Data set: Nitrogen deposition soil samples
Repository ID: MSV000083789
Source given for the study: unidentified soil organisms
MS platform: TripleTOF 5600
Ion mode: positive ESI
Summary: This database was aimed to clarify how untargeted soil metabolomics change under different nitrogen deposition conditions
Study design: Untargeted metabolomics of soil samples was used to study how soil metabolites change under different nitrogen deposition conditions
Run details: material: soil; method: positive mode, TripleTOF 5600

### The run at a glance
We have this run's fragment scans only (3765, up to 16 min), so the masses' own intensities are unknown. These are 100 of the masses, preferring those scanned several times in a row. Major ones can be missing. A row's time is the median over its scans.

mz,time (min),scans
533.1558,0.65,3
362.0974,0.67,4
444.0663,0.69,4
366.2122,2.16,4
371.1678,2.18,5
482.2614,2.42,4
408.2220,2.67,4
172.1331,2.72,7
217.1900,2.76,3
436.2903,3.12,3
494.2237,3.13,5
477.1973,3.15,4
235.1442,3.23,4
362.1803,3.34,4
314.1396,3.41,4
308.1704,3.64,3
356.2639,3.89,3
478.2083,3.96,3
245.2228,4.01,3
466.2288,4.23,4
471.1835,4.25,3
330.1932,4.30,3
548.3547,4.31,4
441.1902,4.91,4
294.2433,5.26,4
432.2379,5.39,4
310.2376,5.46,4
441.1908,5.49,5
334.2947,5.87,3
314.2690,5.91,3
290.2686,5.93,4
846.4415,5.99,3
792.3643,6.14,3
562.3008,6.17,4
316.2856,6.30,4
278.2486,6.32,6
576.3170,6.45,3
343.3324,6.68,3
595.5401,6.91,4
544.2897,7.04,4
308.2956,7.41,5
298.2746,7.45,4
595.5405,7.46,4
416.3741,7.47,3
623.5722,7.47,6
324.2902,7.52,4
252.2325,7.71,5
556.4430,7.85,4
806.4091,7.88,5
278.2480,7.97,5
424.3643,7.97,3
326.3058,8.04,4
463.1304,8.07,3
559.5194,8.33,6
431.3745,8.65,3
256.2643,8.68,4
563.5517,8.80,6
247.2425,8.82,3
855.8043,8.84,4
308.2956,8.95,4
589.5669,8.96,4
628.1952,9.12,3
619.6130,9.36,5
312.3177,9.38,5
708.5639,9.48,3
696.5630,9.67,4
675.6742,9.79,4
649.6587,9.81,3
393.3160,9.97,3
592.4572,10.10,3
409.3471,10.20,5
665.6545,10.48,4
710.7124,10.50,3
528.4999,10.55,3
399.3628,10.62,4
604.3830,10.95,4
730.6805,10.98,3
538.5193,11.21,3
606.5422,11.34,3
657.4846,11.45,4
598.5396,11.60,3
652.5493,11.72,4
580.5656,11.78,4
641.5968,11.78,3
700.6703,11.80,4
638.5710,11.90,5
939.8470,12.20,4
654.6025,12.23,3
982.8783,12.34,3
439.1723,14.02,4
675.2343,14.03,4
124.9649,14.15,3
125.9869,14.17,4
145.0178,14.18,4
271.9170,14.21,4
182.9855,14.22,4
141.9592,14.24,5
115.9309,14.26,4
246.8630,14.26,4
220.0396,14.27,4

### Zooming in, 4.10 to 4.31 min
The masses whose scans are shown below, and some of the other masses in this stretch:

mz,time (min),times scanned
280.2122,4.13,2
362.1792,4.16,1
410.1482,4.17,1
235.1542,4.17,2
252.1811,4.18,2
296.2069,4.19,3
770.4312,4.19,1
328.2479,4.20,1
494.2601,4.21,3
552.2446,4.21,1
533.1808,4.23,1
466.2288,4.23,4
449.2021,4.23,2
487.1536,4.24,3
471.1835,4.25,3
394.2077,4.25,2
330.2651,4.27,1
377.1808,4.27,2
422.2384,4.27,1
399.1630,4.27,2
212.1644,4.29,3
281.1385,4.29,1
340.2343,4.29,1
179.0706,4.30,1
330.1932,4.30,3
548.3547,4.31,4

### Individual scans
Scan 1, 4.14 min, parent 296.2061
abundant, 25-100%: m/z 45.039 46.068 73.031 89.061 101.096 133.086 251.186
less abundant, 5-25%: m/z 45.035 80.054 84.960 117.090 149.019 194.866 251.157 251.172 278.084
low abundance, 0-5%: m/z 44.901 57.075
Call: Precursor loses CH3NO to 251.186. Low-mass fragments fit 89.061 C4H9O2+, 45.035 C2H5O+. Possible markers: 89.061 (polyethylene glycol unit). No formula scored well. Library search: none.

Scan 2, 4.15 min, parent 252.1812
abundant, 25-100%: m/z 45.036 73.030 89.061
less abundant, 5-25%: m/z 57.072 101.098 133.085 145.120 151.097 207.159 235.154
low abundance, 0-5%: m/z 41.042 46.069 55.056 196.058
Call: Tentatively 2-[2-(2-butoxyethoxy)ethoxy]ethyl formate, CCCCOCCOCCOCCOC=O or a related isomer (C11H22O5, [M+NH4]+). Estimated probability 0.52. Likely class: Carboxylic acids and derivatives.
Structure candidates for C11H22O5 [M+NH4]+, most likely first:
- 2-[2-(2-butoxyethoxy)ethoxy]ethyl formate, CCCCOCCOCCOCCOC=O 0.42
- not listed 0.58
Peak formulas, by exact mass:
- 73.030 = C3H5O2+
- 89.061 = C4H9O2+
- 101.098 = C6H13O+
- 133.085 = C6H13O3+
- 151.097 = C6H15O4+
- 207.159 = C10H23O4+
- 235.154 = C11H23O5+

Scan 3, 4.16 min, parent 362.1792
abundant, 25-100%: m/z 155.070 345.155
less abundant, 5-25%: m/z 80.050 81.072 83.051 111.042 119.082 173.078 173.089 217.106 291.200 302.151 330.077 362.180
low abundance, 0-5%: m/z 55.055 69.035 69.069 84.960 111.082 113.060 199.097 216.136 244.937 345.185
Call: Tentatively 1,4,11,14-tetraoxacycloicosane-5,10,15,20-tetrone, O=C1CCCCC(=O)OCCOC(=O)CCCCC(=O)OCCO1 (C16H24O8, [M+NH4]+). Estimated probability 0.51. Likely class: Carboxylic acids and derivatives.
Structure candidates for C16H24O8 [M+NH4]+, most likely first:
- 1,4,11,14-tetraoxacycloicosane-5,10,15,20-tetrone, O=C1CCCCC(=O)OCCOC(=O)CCCCC(=O)OCCO1 0.51
- 1,6,11,16-tetraoxacycloicosane-2,5,12,15-tetrone, O=C1CCC(=O)OCCCCOC(=O)CCC(=O)OCCCCO1 0.03
- not listed 0.46
Peak formulas, by exact mass:
- 155.070 = C8H11O3+
- 199.097 = C10H15O4+
- 217.106 = C10H17O5+
- 345.155 = C16H25O8+
- 362.180 = C16H28NO8+ precursor

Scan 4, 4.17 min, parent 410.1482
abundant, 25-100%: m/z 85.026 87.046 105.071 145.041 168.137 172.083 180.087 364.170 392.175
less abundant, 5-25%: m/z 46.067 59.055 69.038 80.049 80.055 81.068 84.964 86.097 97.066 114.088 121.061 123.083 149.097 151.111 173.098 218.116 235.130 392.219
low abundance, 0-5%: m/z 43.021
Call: Low-mass fragments fit 86.097 C5H12N+, 46.067 C2H8N+. Possible markers: 86.097 (leucine or isoleucine immonium). No formula scored well. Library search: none.

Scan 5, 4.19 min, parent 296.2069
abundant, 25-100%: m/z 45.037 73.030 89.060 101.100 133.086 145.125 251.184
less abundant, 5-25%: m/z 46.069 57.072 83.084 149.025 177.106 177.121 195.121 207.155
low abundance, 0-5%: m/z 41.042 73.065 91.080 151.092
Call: Precursor loses CH3NO to 251.184. Low-mass fragments fit 89.060 C4H9O2+. Possible markers: 89.060 (polyethylene glycol unit). No formula scored well. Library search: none.

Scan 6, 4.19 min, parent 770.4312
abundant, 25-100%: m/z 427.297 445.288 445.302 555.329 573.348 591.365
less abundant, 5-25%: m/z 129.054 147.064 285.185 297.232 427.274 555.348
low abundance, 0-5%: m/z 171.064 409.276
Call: Best ion formula, uncertain: C39H64NO14+. Estimated probability 0.60.
Peak formulas, by exact mass:
- 129.054 = C6H9O3+
- 285.185 = C19H25O2+
- 409.276 = C27H37O3+
- 555.348 = C30H51O9+

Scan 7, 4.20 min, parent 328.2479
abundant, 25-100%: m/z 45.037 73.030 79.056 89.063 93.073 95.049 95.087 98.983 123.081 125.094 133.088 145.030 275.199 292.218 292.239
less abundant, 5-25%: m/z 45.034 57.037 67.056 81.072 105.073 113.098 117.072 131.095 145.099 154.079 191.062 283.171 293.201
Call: Best ion formula, uncertain: C18H34NO4+.

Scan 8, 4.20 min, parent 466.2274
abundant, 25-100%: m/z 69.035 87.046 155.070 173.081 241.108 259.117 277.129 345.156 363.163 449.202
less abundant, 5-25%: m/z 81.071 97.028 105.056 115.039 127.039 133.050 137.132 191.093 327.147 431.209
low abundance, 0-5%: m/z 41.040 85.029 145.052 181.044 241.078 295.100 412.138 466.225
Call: Tentatively CC(O)CC(=O)OC(C)CC(=O)OC(C)CC(=O)OC(C)CC(=O)OC(C)CC(=O)O (C20H32O11, [M+NH4]+). Estimated probability 0.64. Likely class: Carboxylic acids and derivatives.
Structure candidates for C20H32O11 [M+NH4]+, most likely first:
- CC(O)CC(=O)OC(C)CC(=O)OC(C)CC(=O)OC(C)CC(=O)OC(C)CC(=O)O 0.64
- not listed 0.36
Peak formulas, by exact mass:
- 81.071 = C6H9+
- 85.029 = C4H5O2+
- 87.046 = C4H7O2+
- 97.028 = C5H5O2+
- 105.056 = C4H9O3+
- 115.039 = C5H7O3+
- 127.039 = C6H7O3+
- 133.050 = C5H9O4+
- 137.132 = C10H17+
- 155.070 = C8H11O3+
- 173.081 = C8H13O4+
- 191.093 = C8H15O5+
- 241.108 = C12H17O5+
- 259.117 = C12H19O6+
- 277.129 = C12H21O7+
- 345.156 = C16H25O8+
- 363.163 = C16H27O9+
- 449.202 = C20H33O11+
- 466.225 = C20H36NO11+ precursor

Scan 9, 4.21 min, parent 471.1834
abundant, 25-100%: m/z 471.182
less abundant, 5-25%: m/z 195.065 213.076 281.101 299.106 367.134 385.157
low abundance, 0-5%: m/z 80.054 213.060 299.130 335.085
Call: Elutes with scan 8, and together they fit one molecule, C20H32O11, as [M+NH4]+ there and [M+Na]+ here. Likely CC(O)CC(=O)OC(C)CC(=O)OC(C)CC(=O)OC(C)CC(=O)OC(C)CC(=O)O (C20H32O11, [M+Na]+). Estimated probability 0.76. Likely class: Carboxylic acids and derivatives.
Structure candidates for C20H32O11 [M+Na]+, most likely first:
- CC(O)CC(=O)OC(C)CC(=O)OC(C)CC(=O)OC(C)CC(=O)OC(C)CC(=O)O 0.76
- not listed 0.24
Peak formulas, by exact mass:
- 213.060 = C6H13O8+
- 299.130 = C18H19O4+
- 367.134 = C16H24NaO8+
- 471.182 = C20H32NaO11+ precursor

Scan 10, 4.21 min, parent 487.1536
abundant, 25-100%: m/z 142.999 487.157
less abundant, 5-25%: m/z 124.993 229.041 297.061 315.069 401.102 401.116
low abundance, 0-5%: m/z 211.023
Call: Comes out with scan 9, and the two masses fit one molecule, C20H32O11, as [M+Na]+ there and [M+K]+ here. The ion is then C20H32KO11+.
Peak formulas, by exact mass:
- 142.999 = C5H3O5+
- 211.023 = C9H7O6+
- 229.041 = C15H10K+
- 297.061 = C8H18KO9+
- 315.069 = C13H15O9+
- 401.102 = C19H22KO7+
- 487.157 = C20H32KO11+ precursor

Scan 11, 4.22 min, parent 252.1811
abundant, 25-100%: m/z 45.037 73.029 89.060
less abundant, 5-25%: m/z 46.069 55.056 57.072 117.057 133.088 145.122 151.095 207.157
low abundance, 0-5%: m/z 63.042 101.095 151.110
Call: Tentatively 2-[2-(2-butoxyethoxy)ethoxy]ethyl formate, CCCCOCCOCCOCCOC=O or a related isomer (C11H22O5, [M+NH4]+). Estimated probability 0.52. Likely class: Carboxylic acids and derivatives.
Structure candidates for C11H22O5 [M+NH4]+, most likely first:
- 2-[2-(2-butoxyethoxy)ethoxy]ethyl formate, CCCCOCCOCCOCCOC=O 0.42
- not listed 0.58
Peak formulas, by exact mass:
- 73.029 = C3H5O2+
- 89.060 = C4H9O2+
- 101.095 = C6H13O+
- 133.088 = C6H13O3+
- 145.122 = C8H17O2+
- 151.095 = C6H15O4+

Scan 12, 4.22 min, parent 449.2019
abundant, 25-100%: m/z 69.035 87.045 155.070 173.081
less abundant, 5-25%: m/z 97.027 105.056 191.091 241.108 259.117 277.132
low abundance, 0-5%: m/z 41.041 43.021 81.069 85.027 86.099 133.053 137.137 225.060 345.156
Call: Comes out with scan 9, and together they fit one molecule, C20H32O11, as [M+Na]+ there and [M+H]+ here. So this ion is probably C20H33O11+.
Peak formulas, by exact mass:
- 81.069 = C6H9+
- 87.045 = C4H7O2+
- 97.027 = C5H5O2+
- 105.056 = C4H9O3+
- 155.070 = C8H11O3+
- 173.081 = C8H13O4+
- 191.091 = C8H15O5+
- 225.060 = C7H13O8+
- 241.108 = C12H17O5+
- 259.117 = C12H19O6+
- 345.156 = C16H25O8+

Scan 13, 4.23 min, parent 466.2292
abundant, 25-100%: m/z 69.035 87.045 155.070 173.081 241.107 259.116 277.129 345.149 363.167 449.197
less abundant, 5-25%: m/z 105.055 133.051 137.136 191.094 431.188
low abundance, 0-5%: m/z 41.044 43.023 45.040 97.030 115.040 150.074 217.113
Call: Comes out with scan 9, and the two masses fit one molecule, C20H32O11, as [M+Na]+ there and [M+NH4]+ here. Tentatively CC(O)CC(=O)OC(C)CC(=O)OC(C)CC(=O)OC(C)CC(=O)OC(C)CC(=O)O (C20H32O11, [M+NH4]+). Estimated probability 0.65. Likely class: Carboxylic acids and derivatives.
Structure candidates for C20H32O11 [M+NH4]+, most likely first:
- CC(O)CC(=O)OC(C)CC(=O)OC(C)CC(=O)OC(C)CC(=O)OC(C)CC(=O)O 0.65
- not listed 0.35
Peak formulas, by exact mass:
- 69.035 = C4H5O+
- 87.045 = C4H7O2+
- 105.055 = C4H9O3+
- 133.051 = C5H9O4+
- 155.070 = C8H11O3+
- 173.081 = C8H13O4+
- 241.107 = C12H17O5+
- 259.116 = C12H19O6+
- 277.129 = C12H21O7+
- 363.167 = C16H27O9+
- 431.188 = C20H31O10+

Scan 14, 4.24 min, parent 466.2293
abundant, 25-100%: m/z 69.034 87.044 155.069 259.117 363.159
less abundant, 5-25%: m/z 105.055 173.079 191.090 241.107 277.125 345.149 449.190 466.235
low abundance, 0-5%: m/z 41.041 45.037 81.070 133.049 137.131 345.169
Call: Elutes with scan 9, and together they fit one molecule, C20H32O11, as [M+Na]+ there and [M+NH4]+ here. Tentatively CC(O)CC(=O)OC(C)CC(=O)OC(C)CC(=O)OC(C)CC(=O)OC(C)CC(=O)O (C20H32O11, [M+NH4]+). Estimated probability 0.66. Likely class: Carboxylic acids and derivatives.
Structure candidates for C20H32O11 [M+NH4]+, most likely first:
- CC(O)CC(=O)OC(C)CC(=O)OC(C)CC(=O)OC(C)CC(=O)OC(C)CC(=O)O 0.66
- not listed 0.34
Peak formulas, by exact mass:
- 69.034 = C4H5O+
- 87.044 = C4H7O2+
- 105.055 = C4H9O3+
- 191.090 = C8H15O5+
- 241.107 = C12H17O5+
- 259.117 = C12H19O6+

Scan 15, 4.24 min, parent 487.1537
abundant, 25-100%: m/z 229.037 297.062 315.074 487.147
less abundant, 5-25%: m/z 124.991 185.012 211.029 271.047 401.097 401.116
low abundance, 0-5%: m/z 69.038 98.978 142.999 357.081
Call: Appears at about the same time as scan 9, and the two masses fit one molecule, C20H32O11, as [M+Na]+ there and [M+K]+ here. Going by this scan only: Formula candidates: C24H27N2O7S+, score 0.11. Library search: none.

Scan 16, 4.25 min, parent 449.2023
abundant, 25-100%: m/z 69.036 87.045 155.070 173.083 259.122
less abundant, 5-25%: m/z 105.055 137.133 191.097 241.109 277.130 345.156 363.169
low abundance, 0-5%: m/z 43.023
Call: Appears at about the same time as scan 9, and together they fit one molecule, C20H32O11, as [M+Na]+ there and [M+H]+ here. The ion is then C20H33O11+.

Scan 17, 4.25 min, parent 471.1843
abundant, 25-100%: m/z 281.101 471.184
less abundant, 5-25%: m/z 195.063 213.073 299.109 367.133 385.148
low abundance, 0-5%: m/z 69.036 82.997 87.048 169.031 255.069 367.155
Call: Appears at about the same time as scan 8, and the two masses fit one molecule, C20H32O11, as [M+NH4]+ there and [M+Na]+ here. Likely CC(O)CC(=O)OC(C)CC(=O)OC(C)CC(=O)OC(C)CC(=O)OC(C)CC(=O)O (C20H32O11, [M+Na]+). Estimated probability 0.78. Likely class: Carboxylic acids and derivatives.
Structure candidates for C20H32O11 [M+Na]+, most likely first:
- CC(O)CC(=O)OC(C)CC(=O)OC(C)CC(=O)OC(C)CC(=O)OC(C)CC(=O)O 0.78
- not listed 0.22
Peak formulas, by exact mass:
- 195.063 = C8H12NaO4+
- 213.073 = C8H14NaO5+
- 299.109 = C12H20NaO7+
- 367.155 = C13H28NaO10+
- 471.184 = C20H32NaO11+ precursor

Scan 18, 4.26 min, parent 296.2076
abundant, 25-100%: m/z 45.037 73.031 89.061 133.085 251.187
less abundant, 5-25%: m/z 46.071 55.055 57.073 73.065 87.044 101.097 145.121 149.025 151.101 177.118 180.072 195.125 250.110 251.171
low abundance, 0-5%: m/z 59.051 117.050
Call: Ion C13H30NO6+, likely [M+NH4]+ of C13H26O6; structure open.

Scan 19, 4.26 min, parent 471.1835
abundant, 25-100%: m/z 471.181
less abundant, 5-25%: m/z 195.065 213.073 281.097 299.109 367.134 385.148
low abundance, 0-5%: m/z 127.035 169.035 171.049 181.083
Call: Comes out with scan 8, and the two masses fit one molecule, C20H32O11, as [M+NH4]+ there and [M+Na]+ here. That would make the ion C20H32NaO11+.
Peak formulas, by exact mass:
- 127.035 = C4H8NaO3+
- 169.035 = C4H9O7+
- 171.049 = C4H11O7+
- 181.083 = C8H14NaO3+
- 213.073 = C8H14NaO5+
- 299.109 = C12H20NaO7+
- 367.134 = C16H24NaO8+
- 471.181 = C20H32NaO11+ precursor

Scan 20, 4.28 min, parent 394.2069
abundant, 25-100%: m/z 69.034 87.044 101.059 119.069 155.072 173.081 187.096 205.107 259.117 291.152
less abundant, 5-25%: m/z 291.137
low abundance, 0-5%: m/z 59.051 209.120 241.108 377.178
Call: Ion C17H32NO9+, likely [M+NH4]+ of C17H28O9; structure open. Estimated probability 0.95. Likely class: Carboxylic acids and derivatives.
Structure candidates for C17H28O9 [M+NH4]+, most likely first:
- COC(=O)CC(C)OC(=O)CC(C)OC(=O)CC(C)OC(=O)CC(C)O (in silico) 0.18
- not listed 0.82
Peak formulas, by exact mass:
- 59.051 = C3H7O+
- 69.034 = C4H5O+
- 87.044 = C4H7O2+
- 101.059 = C5H9O2+
- 119.069 = C5H11O3+
- 155.072 = C8H11O3+
- 173.081 = C8H13O4+
- 187.096 = C9H15O4+
- 205.107 = C9H17O5+
- 259.117 = C12H19O6+
- 377.178 = C17H29O9+

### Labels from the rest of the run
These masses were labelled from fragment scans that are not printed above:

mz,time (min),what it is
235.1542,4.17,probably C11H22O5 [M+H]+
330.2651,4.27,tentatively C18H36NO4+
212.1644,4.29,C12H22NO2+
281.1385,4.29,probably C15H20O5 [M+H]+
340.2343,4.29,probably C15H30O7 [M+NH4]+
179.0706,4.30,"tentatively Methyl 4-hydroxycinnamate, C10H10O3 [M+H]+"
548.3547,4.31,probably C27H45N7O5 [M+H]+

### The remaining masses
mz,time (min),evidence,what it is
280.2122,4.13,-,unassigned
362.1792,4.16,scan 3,"tentatively 1,4,11,14-tetraoxacycloicosane-5,10,15,20-tetrone, C16H24O8 [M+NH4]+, usually a lab contaminant"
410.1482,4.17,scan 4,unassigned
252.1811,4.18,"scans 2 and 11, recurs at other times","tentatively 2-[2-(2-butoxyethoxy)ethoxy]ethyl formate or an isomer, C11H22O5 [M+NH4]+, usually a lab contaminant (perhaps background, or a peak's tail)"
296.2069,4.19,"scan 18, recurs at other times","probably C13H26O6 [M+NH4]+ (perhaps background, or a peak's tail)"
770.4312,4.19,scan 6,tentatively C39H64NO14+
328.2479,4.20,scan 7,tentatively C18H34NO4+
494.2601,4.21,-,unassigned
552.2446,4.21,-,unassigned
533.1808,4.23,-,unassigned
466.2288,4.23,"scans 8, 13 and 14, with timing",probably [M+NH4]+ of the molecule that gives 471.1835 (C20H32O11)
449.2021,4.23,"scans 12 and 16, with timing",probably [M+H]+ of the molecule that gives 471.1835 (C20H32O11)
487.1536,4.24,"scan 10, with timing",probably [M+K]+ of the molecule that gives 471.1835 (C20H32O11)
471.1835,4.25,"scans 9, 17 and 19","likely CC(O)CC(=O)OC(C)CC(=O)OC(C)CC(=O)OC(C)CC(=O)OC(C)CC(=O)O, C20H32O11 [M+Na]+"
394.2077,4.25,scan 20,probably C17H28O9 [M+NH4]+
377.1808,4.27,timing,probably [M+H]+ of the molecule that gives 394.2077 (C17H28O9)
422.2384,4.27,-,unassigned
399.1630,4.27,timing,probably [M+Na]+ of the molecule that gives 394.2077 (C17H28O9)
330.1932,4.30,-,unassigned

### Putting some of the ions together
- At 4.25 min, 4 masses probably come from one molecule, likely CC(O)CC(=O)OC(C)CC(=O)OC(C)CC(=O)OC(C)CC(=O)OC(C)CC(=O)O (C20H32O11): 471.1835 [M+Na]+, 449.2021 [M+H]+, 466.2288 [M+NH4]+ and 487.1536 [M+K]+.
- At 4.25 min, 3 masses probably come from one molecule, C17H28O9: 394.2077 [M+NH4]+, 377.1808 [M+H]+ and 399.1630 [M+Na]+.